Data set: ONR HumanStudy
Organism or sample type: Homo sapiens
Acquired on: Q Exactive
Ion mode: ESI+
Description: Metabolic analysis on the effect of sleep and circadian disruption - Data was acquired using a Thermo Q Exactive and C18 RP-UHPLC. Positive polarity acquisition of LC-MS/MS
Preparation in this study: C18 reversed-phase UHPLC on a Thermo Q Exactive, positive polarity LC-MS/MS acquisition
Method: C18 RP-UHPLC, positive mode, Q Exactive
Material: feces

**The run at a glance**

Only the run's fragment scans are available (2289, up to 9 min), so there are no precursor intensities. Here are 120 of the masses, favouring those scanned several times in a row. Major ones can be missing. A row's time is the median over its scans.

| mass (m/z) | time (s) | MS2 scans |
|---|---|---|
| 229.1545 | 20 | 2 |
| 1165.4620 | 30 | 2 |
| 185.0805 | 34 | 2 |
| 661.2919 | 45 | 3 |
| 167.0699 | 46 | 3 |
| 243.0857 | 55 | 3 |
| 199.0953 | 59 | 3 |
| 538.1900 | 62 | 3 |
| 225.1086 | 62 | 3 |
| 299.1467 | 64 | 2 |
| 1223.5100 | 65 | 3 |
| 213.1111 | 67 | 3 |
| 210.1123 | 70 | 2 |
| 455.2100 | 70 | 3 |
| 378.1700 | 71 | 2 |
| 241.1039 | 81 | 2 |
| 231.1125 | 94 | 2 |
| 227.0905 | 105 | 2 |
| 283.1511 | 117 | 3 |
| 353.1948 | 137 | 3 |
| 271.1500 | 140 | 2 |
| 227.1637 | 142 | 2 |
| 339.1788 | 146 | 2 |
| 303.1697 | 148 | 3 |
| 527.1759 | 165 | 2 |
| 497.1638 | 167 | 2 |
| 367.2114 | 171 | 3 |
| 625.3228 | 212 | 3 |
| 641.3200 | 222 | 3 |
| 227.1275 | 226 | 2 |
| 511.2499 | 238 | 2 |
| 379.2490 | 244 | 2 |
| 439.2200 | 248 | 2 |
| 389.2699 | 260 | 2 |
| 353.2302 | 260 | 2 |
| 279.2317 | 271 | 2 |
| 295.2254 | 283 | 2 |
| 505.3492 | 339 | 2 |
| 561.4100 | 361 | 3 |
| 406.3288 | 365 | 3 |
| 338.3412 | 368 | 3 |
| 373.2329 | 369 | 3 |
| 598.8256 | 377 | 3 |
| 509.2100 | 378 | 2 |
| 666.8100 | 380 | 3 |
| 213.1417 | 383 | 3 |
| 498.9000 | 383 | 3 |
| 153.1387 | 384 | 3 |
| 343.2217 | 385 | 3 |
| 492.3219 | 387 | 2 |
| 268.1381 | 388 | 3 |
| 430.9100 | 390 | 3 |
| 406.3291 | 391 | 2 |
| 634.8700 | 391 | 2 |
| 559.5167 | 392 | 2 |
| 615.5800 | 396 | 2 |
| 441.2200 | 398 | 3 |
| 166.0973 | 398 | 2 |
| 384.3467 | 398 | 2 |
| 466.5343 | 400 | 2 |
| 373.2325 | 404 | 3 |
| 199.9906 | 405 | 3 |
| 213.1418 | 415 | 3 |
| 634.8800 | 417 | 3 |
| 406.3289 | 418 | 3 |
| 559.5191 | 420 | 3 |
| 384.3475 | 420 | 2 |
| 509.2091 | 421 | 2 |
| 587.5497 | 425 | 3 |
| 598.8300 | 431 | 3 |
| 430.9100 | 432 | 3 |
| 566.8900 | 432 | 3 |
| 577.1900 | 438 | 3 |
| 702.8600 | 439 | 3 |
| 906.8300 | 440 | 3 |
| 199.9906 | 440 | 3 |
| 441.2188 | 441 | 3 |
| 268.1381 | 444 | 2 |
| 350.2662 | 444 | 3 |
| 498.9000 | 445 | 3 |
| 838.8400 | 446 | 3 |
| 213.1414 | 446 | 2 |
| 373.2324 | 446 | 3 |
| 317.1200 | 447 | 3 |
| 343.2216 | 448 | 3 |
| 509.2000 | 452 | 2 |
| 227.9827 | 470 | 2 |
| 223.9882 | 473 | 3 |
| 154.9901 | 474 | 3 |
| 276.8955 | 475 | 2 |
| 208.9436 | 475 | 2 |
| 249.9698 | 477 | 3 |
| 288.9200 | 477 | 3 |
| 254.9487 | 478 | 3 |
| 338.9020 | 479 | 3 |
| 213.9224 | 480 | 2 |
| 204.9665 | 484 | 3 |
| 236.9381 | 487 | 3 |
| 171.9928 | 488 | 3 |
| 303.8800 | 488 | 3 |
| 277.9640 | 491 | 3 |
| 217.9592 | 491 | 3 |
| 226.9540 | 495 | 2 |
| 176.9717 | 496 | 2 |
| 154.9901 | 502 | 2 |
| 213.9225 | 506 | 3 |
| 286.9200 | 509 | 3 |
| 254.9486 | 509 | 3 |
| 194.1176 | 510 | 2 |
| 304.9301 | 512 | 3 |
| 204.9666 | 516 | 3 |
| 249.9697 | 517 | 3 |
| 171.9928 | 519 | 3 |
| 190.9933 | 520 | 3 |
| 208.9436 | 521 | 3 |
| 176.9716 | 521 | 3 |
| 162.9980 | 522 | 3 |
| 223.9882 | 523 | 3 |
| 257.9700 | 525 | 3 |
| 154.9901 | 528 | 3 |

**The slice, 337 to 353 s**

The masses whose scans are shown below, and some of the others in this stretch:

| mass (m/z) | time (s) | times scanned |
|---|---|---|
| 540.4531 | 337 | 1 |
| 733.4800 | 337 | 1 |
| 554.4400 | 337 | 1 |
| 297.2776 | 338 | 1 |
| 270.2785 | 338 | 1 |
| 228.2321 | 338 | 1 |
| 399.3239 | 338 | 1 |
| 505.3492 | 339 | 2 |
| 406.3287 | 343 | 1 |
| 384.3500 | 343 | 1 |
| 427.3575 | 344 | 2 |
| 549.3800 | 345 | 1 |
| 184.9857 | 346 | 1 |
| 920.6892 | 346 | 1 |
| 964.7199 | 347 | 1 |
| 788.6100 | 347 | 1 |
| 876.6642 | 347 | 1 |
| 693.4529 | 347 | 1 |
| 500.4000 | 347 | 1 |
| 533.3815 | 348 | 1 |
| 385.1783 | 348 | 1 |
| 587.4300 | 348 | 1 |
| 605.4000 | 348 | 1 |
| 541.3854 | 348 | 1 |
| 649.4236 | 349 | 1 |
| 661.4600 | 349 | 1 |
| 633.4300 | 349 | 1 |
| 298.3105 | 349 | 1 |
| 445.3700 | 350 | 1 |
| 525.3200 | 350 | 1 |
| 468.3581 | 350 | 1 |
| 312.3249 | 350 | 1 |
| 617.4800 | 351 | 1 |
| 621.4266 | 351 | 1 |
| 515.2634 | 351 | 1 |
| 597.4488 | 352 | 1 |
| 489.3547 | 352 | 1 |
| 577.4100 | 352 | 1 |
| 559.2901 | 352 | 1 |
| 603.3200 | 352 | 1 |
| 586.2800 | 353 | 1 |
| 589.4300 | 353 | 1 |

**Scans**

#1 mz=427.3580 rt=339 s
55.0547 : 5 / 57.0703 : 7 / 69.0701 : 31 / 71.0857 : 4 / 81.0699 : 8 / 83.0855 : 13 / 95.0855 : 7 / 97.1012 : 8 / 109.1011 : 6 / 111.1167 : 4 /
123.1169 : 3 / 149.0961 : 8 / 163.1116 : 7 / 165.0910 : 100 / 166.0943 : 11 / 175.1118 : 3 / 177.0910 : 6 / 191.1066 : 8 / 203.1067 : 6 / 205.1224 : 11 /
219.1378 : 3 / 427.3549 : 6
C29H47O2+; most likely C29H46O2 as [M+H]+. No structure assigned. Class: Prenol lipids.
Peak formulas, by exact mass:
55.0547 C4H7+
57.0703 C4H9+
69.0701 C5H9+
81.0699 C6H9+
83.0855 C6H11+
95.0855 C7H11+
97.1012 C7H13+
109.1011 C8H13+
149.0961 C10H13O+
163.1116 C11H15O+
165.0910 C10H13O2+
177.0910 C11H13O2+
191.1066 C12H15O2+
203.1067 C13H15O2+
205.1224 C13H17O2+
427.3549 C29H47O2+ (precursor)
Candidates for C29H46O2 [M+H]+, with the chance of each:
0.49 CC(C)=CCCC(C)=CCCC(C)CCCC1(C)CCc2c(C)c(O)c(C)c(C)c2O1
0.51 none of these

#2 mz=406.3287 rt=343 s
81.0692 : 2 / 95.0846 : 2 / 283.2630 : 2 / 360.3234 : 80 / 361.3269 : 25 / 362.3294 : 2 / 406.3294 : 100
Ion formula probably C25H44NO3+. This scan alone may not settle the call.

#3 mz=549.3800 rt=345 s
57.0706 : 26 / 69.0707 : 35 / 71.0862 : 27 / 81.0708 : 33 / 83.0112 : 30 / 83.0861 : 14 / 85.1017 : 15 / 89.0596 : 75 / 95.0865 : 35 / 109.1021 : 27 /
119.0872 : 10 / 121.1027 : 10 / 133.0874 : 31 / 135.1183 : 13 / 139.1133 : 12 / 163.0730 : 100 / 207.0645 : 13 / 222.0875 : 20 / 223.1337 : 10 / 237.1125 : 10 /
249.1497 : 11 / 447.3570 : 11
By mass alone: 109.1021 C8H13+, 95.0865 C7H11+, 89.0596 C4H9O2+, 85.1017 C6H13+, 83.0861 C6H11+, 81.0708 C6H9+, 71.0862 C5H11+, 69.0707 C5H9+, 57.0706 C4H9+. Commonly read as 89.0596 (polyethylene glycol unit), though other structures fit.

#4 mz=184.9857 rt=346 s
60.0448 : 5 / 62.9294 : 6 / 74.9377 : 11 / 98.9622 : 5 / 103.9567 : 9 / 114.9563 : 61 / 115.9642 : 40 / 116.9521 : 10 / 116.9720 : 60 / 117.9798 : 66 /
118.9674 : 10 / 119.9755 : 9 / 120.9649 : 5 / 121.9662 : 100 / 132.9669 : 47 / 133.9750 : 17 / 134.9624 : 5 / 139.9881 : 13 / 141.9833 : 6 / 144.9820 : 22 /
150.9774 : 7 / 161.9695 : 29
Likely inorganic or metal-containing ion.

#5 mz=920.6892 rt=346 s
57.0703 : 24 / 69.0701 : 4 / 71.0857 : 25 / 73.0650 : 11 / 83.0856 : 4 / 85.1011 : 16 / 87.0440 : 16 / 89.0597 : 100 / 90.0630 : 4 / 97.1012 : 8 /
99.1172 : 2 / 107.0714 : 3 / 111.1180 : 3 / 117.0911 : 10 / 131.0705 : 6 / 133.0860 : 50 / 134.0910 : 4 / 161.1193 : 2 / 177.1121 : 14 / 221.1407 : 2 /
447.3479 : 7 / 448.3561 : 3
[M+NH4]+ of C46H94O16; probably CCCCCCCCCCCCCCCCOCCOCCOCCOCCOCCOCCOCCOCCOCCOCCOCCOCCOCCOCCOCCO or a near isomer.
Peak formulas, by exact mass:
57.0703 C4H9+
69.0701 C5H9+
71.0857 C5H11+
73.0650 C4H9O+
83.0856 C6H11+
85.1011 C6H13+
87.0440 C4H7O2+
89.0597 C4H9O2+
97.1012 C7H13+
117.0911 C6H13O2+
131.0705 C6H11O3+
133.0860 C6H13O3+
177.1121 C8H17O4+
447.3479 C28H47O4+

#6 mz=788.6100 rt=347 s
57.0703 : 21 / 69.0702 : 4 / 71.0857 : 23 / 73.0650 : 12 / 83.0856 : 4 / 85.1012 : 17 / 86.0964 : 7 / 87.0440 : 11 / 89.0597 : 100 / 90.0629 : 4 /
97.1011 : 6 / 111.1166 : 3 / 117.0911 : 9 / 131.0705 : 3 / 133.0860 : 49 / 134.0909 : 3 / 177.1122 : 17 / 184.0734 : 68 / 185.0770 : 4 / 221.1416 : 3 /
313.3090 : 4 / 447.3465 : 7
By mass alone: 97.1011 C7H13+, 89.0597 C4H9O2+, 87.0440 C4H7O2+, 86.0964 C5H12N+, 85.1012 C6H13+, 71.0857 C5H11+, 57.0703 C4H9+. Commonly read as 89.0597 (polyethylene glycol unit), though other structures fit.

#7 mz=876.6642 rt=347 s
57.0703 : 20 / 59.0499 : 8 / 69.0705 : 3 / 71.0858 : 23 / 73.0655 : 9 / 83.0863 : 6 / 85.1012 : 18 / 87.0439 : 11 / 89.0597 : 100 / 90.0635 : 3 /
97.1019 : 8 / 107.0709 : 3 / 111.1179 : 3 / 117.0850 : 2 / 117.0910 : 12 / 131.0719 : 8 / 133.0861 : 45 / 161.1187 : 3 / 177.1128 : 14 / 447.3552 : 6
[M+NH4]+ of C44H90O15; a weak lead is CCCCCCCCCCCCCCCCOCCOCCOCCOCCOCCOCCOCCOCCOCCOCCOCCOCCOCCOCCO or something close to it. Class: Organooxygen compounds.
Peak formulas, by exact mass:
57.0703 C4H9+
59.0499 C3H7O+
71.0858 C5H11+
73.0655 C4H9O+
83.0863 C6H11+
85.1012 C6H13+
87.0439 C4H7O2+
89.0597 C4H9O2+
97.1019 C7H13+
117.0910 C6H13O2+
133.0861 C6H13O3+
177.1128 C8H17O4+

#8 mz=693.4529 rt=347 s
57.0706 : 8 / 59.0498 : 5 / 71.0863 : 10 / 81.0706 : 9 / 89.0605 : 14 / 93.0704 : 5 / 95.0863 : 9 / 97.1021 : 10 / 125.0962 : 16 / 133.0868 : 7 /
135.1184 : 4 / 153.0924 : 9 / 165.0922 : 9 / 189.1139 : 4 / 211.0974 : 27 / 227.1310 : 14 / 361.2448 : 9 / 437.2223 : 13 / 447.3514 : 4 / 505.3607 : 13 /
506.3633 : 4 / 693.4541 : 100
Ion formula probably C37H66NaO10+.
Peak formulas, by exact mass:
57.0706 C4H9+
59.0498 C3H7O+
71.0863 C5H11+
81.0706 C6H9+
93.0704 C7H9+
95.0863 C7H11+
97.1021 C7H13+
211.0974 C11H15O4+
693.4541 C37H66NaO10+ (precursor)

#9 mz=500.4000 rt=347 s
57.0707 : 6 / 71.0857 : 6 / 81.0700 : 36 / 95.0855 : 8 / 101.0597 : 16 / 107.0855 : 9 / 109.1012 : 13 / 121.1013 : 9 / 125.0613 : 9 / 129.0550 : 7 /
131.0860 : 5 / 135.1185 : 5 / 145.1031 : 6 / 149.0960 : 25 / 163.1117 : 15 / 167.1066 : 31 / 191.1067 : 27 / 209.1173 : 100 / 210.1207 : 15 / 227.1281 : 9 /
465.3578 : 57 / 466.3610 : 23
By mass alone: 129.0550 C6H9O3+, 121.1013 C9H13+, 109.1012 C8H13+, 107.0855 C8H11+, 95.0855 C7H11+, 81.0700 C6H9+, 71.0857 C5H11+, 57.0707 C4H9+.

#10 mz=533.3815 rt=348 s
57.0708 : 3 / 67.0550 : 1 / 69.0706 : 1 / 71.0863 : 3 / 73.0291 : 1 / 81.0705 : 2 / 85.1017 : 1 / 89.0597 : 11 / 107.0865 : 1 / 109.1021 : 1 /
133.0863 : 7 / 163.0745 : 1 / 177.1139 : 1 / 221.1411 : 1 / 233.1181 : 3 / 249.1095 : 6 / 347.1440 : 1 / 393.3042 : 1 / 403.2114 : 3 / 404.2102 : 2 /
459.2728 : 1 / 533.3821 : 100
Ion formula probably C30H54NaO6+. This ion alone may not settle the call.
Peak formulas, by exact mass:
57.0708 C4H9+
67.0550 C5H7+
69.0706 C5H9+
71.0863 C5H11+
73.0291 C3H5O2+
81.0705 C6H9+
85.1017 C6H13+
107.0865 C8H11+
109.1021 C8H13+
163.0745 C10H11O2+
233.1181 C14H17O3+
249.1095 C12H18NaO4+
533.3821 C30H54NaO6+ (precursor)

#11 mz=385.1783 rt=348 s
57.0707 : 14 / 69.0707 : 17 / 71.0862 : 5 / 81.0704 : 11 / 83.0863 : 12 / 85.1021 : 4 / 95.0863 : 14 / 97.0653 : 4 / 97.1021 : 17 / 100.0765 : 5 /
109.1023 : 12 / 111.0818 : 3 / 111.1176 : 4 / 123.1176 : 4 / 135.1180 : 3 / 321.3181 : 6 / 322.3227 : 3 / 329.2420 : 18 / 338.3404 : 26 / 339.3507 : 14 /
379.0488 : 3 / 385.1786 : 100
By mass alone: 123.1176 C9H15+, 111.1176 C8H15+, 100.0765 C5H10NO+, 97.1021 C7H13+, 97.0653 C6H9O+, 95.0863 C7H11+, 85.1021 C6H13+, 83.0863 C6H11+, 81.0704 C6H9+, 71.0862 C5H11+, 69.0707 C5H9+, 57.0707 C4H9+.

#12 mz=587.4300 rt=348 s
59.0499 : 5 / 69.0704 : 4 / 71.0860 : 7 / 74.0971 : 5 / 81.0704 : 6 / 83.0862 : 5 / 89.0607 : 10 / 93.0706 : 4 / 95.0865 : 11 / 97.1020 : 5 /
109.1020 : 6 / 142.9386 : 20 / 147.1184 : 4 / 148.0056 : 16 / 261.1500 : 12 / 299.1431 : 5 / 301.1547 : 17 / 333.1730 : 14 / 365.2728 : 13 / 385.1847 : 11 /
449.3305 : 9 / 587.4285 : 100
By mass alone: 109.1020 C8H13+, 97.1020 C7H13+, 95.0865 C7H11+, 93.0706 C7H9+, 89.0607 C4H9O2+, 83.0862 C6H11+, 81.0704 C6H9+, 74.0971 C4H12N+, 71.0860 C5H11+, 69.0704 C5H9+, 59.0499 C3H7O+. Commonly read as 89.0607 (polyethylene glycol unit), though other structures fit.

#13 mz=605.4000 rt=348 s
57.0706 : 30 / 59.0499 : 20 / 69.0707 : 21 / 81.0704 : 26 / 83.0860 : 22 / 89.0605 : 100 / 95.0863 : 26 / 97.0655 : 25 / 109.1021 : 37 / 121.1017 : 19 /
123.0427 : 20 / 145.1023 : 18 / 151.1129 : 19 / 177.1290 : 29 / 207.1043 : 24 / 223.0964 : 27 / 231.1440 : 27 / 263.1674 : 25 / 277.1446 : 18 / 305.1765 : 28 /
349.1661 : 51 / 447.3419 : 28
By mass alone: 121.1017 C9H13+, 109.1021 C8H13+, 97.0655 C6H9O+, 95.0863 C7H11+, 89.0605 C4H9O2+, 83.0860 C6H11+, 81.0704 C6H9+, 69.0707 C5H9+, 59.0499 C3H7O+, 57.0706 C4H9+. Commonly read as 89.0605 (polyethylene glycol unit), though other structures fit.

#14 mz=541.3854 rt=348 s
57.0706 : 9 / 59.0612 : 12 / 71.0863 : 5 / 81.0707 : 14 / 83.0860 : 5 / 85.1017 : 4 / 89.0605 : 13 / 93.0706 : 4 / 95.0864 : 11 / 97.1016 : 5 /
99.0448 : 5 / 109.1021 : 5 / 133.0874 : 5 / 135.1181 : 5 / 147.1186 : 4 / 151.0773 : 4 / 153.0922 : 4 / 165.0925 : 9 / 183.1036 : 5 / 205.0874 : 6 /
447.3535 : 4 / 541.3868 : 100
Ion formula probably C32H54NaO5+. This ion alone may not settle the call.
Peak formulas, by exact mass:
57.0706 C4H9+
71.0863 C5H11+
81.0707 C6H9+
83.0860 C6H11+
85.1017 C6H13+
93.0706 C7H9+
95.0864 C7H11+
97.1016 C7H13+
99.0448 C5H7O2+
109.1021 C8H13+
541.3868 C32H54NaO5+ (precursor)

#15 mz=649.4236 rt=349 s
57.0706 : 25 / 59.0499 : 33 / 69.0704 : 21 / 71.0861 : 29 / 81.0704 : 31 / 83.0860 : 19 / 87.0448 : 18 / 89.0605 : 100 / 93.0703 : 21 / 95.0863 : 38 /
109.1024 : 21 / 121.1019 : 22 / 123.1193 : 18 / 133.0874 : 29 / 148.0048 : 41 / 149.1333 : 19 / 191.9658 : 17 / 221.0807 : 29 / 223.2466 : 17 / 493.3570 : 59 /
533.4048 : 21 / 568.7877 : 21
By mass alone: 149.1333 C11H17+, 121.1019 C9H13+, 95.0863 C7H11+, 93.0703 C7H9+, 89.0605 C4H9O2+, 87.0448 C4H7O2+, 83.0860 C6H11+, 81.0704 C6H9+, 71.0861 C5H11+, 69.0704 C5H9+, 59.0499 C3H7O+, 57.0706 C4H9+. Commonly read as 89.0605 (polyethylene glycol unit), though other structures fit.

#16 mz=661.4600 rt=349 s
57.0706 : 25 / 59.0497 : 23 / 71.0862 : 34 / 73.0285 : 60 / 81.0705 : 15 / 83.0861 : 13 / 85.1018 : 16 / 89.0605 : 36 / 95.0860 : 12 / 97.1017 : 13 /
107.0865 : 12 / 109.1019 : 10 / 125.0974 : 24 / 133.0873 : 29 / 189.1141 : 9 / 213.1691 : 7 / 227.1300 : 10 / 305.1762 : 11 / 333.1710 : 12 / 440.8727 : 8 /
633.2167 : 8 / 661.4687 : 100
By mass alone: 109.1019 C8H13+, 107.0865 C8H11+, 97.1017 C7H13+, 95.0860 C7H11+, 89.0605 C4H9O2+, 85.1018 C6H13+, 83.0861 C6H11+, 81.0705 C6H9+, 73.0285 C3H5O2+, 71.0862 C5H11+, 59.0497 C3H7O+, 57.0706 C4H9+. Commonly read as 89.0605 (polyethylene glycol unit), though other structures fit.

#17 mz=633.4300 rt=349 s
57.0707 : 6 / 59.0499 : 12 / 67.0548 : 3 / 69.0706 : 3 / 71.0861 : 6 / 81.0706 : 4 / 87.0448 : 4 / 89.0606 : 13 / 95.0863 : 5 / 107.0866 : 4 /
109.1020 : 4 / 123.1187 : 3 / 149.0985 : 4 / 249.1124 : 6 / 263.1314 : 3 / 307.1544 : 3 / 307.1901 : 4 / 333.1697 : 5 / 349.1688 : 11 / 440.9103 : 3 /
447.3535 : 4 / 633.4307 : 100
By mass alone: 109.1020 C8H13+, 95.0863 C7H11+, 89.0606 C4H9O2+, 87.0448 C4H7O2+, 81.0706 C6H9+, 71.0861 C5H11+, 69.0706 C5H9+, 67.0548 C5H7+, 59.0499 C3H7O+, 57.0707 C4H9+. Commonly read as 89.0606 (polyethylene glycol unit), though other structures fit.

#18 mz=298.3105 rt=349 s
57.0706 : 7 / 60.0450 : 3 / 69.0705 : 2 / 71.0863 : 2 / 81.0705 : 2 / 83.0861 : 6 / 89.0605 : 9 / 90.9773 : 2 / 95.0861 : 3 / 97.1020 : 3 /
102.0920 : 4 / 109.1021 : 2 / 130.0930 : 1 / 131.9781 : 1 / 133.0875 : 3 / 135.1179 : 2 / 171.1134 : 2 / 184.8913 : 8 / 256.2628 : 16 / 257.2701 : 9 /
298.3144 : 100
Neutral losses: C3H6 to 256.2628. By mass alone: 102.0920 C5H12NO+, 97.1020 C7H13+, 95.0861 C7H11+, 89.0605 C4H9O2+, 83.0861 C6H11+, 81.0705 C6H9+, 71.0863 C5H11+, 69.0705 C5H9+, 60.0450 C2H6NO+, 57.0706 C4H9+. Commonly read as 89.0605 (polyethylene glycol unit), though other structures fit.

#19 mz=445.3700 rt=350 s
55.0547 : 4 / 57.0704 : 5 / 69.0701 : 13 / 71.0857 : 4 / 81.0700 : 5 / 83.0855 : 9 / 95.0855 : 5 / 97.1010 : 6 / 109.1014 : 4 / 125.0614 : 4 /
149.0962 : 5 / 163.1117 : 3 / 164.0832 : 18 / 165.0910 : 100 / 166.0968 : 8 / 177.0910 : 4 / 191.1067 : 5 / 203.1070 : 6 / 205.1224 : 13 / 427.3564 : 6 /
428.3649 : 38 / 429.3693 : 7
C29H49O3+; most likely C29H48O3 as [M+H]+. No structure assigned.
Peak formulas, by exact mass:
57.0704 C4H9+
69.0701 C5H9+
81.0700 C6H9+
83.0855 C6H11+
95.0855 C7H11+
97.1010 C7H13+
149.0962 C10H13O+
164.0832 C10H12O2+•
165.0910 C10H13O2+
177.0910 C11H13O2+
191.1067 C12H15O2+
203.1070 C13H15O2+
205.1224 C13H17O2+
427.3564 C29H47O2+
428.3649 C29H48O2+•
Candidates for C29H48O3 [M+H]+, with the chance of each:
0.17 Cc1c(C)c2c(c(C)c1O)CC(=O)C(C)(CCCC(C)CCCC(C)CCCC(C)C)O2
0.06 Cc1c(C)c2c(c(C)c1O)CCC(C)(CCCC(C)CCCC(C)CCCC1(C)CO1)O2 (in silico)
0.77 none of these

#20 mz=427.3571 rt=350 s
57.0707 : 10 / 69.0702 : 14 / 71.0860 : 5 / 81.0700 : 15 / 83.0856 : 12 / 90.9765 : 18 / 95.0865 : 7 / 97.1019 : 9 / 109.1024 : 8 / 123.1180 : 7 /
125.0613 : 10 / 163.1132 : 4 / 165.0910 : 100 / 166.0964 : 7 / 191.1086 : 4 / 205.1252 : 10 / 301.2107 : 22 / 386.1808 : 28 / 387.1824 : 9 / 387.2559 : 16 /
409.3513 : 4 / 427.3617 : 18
C29H47O2+; most likely C29H46O2 as [M+H]+. No structure assigned. Class: Prenol lipids.
Peak formulas, by exact mass:
57.0707 C4H9+
69.0702 C5H9+
71.0860 C5H11+
81.0700 C6H9+
83.0856 C6H11+
95.0865 C7H11+
97.1019 C7H13+
165.0910 C10H13O2+
427.3617 C29H47O2+ (precursor)
Candidates for C29H46O2 [M+H]+, with the chance of each:
0.30 CC(C)=CCCC(C)=CCCC(C)CCCC1(C)CCc2c(C)c(O)c(C)c(C)c2O1
0.04 CC(C)=CCCC(C)CCCC(C)=CCCC1(C)CCc2c(C)c(O)c(C)c(C)c2O1 (in silico)
0.03 C=CC(C(C)CCC=C(C)CCCC(C)C)C1(C)CCc2c(C)c(O)c(C)c(C)c2O1
0.63 none of these

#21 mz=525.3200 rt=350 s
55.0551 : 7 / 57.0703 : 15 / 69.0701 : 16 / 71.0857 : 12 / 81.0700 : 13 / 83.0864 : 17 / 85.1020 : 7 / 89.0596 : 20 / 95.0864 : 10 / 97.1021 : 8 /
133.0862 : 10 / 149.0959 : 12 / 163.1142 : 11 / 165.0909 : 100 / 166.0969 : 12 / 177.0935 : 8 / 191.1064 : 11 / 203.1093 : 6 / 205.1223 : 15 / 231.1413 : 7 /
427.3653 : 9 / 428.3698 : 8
By mass alone: 133.0862 C6H13O3+, 97.1021 C7H13+, 95.0864 C7H11+, 89.0596 C4H9O2+, 85.1020 C6H13+, 83.0864 C6H11+, 81.0700 C6H9+, 71.0857 C5H11+, 69.0701 C5H9+, 57.0703 C4H9+, 55.0551 C4H7+. Commonly read as 89.0596 (polyethylene glycol unit), though other structures fit. Tentative formulas, best first: C24H49N2O8S+, score 0.09.

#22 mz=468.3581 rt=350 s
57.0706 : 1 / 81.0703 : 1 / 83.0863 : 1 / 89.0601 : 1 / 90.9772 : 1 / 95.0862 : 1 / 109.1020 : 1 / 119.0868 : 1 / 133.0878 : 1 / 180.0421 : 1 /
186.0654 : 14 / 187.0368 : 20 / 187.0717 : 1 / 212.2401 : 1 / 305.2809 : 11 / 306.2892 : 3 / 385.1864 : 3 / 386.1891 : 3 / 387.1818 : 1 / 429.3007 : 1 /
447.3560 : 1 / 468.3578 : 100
By mass alone: 109.1020 C8H13+, 95.0862 C7H11+, 89.0601 C4H9O2+, 81.0703 C6H9+. Tentative formulas, best first: C29H46N3O2+, score 0.18.

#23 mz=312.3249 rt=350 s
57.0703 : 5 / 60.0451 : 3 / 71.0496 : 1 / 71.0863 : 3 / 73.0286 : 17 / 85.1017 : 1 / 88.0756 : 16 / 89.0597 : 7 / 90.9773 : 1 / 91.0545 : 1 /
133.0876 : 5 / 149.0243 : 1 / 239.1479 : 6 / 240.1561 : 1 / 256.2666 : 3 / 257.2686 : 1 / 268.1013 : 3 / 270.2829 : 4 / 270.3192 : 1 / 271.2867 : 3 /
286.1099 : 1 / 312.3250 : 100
Ion formula probably C20H42NO+.

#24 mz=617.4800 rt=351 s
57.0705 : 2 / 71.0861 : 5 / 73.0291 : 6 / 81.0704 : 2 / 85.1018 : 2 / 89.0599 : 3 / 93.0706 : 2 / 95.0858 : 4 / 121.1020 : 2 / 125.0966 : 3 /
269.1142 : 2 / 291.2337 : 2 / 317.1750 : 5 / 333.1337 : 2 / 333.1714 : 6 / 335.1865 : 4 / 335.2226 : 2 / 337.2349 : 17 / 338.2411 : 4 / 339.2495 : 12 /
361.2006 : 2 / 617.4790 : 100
By mass alone: 121.1020 C9H13+, 95.0858 C7H11+, 93.0706 C7H9+, 89.0599 C4H9O2+, 85.1018 C6H13+, 81.0704 C6H9+, 73.0291 C3H5O2+, 71.0861 C5H11+, 57.0705 C4H9+.

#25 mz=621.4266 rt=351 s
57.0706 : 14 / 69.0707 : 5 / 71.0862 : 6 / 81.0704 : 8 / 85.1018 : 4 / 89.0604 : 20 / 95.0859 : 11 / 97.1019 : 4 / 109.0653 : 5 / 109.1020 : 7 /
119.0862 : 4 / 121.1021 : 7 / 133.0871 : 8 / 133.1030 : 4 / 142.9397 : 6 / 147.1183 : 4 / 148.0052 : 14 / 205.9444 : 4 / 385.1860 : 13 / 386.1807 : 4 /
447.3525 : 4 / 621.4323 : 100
By mass alone: 121.1021 C9H13+, 119.0862 C9H11+, 109.1020 C8H13+, 109.0653 C7H9O+, 97.1019 C7H13+, 95.0859 C7H11+, 89.0604 C4H9O2+, 85.1018 C6H13+, 81.0704 C6H9+, 71.0862 C5H11+, 69.0707 C5H9+, 57.0706 C4H9+. Commonly read as 89.0604 (polyethylene glycol unit), though other structures fit.

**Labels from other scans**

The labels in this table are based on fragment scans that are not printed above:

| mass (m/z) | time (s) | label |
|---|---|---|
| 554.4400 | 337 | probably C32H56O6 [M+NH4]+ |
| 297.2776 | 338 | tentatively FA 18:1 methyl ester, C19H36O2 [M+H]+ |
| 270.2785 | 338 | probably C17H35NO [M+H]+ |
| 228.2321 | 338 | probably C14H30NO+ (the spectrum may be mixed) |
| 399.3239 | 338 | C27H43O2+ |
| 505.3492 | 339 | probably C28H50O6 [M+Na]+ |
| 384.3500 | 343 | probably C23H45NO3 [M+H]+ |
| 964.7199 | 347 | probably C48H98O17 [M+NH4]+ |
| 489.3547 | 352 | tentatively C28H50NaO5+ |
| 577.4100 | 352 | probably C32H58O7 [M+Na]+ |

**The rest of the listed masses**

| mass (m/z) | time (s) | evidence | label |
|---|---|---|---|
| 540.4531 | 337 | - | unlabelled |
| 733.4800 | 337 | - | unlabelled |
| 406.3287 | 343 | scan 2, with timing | tentatively C25H44NO3+, though it may just be [M+Na]+ of the molecule that gives 384.3500 (C23H45NO3) |
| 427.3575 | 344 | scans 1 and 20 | probably C29H46O2 [M+H]+ |
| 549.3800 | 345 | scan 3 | unlabelled |
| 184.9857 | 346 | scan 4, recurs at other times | probably an inorganic or metal-containing ion (perhaps background, or a peak's tail) |
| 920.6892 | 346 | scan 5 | likely CCCCCCCCCCCCCCCCOCCOCCOCCOCCOCCOCCOCCOCCOCCOCCOCCOCCOCCOCCOCCO or an isomer, C46H94O16 [M+NH4]+, usually a lab contaminant |
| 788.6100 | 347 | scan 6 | unlabelled |
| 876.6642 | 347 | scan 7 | tentatively CCCCCCCCCCCCCCCCOCCOCCOCCOCCOCCOCCOCCOCCOCCOCCOCCOCCOCCOCCO or an isomer, C44H90O15 [M+NH4]+, usually a lab contaminant |
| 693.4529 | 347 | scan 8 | tentatively C37H66NaO10+ |
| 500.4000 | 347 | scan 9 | unlabelled |
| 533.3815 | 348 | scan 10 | tentatively C30H54NaO6+ |
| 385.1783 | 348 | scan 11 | unlabelled |
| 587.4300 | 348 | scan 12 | unlabelled |
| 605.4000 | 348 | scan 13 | unlabelled |
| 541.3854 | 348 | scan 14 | tentatively C32H54NaO5+ |
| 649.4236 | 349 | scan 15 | unlabelled |
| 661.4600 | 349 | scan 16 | unlabelled |
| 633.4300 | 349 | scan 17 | unlabelled |
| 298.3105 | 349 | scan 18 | unlabelled |
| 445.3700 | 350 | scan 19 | probably C29H48O3 [M+H]+ |
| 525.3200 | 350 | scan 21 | unlabelled |
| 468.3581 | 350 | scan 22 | unlabelled |
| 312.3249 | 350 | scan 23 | tentatively C20H42NO+ |
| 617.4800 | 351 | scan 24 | unlabelled |
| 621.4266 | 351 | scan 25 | unlabelled |
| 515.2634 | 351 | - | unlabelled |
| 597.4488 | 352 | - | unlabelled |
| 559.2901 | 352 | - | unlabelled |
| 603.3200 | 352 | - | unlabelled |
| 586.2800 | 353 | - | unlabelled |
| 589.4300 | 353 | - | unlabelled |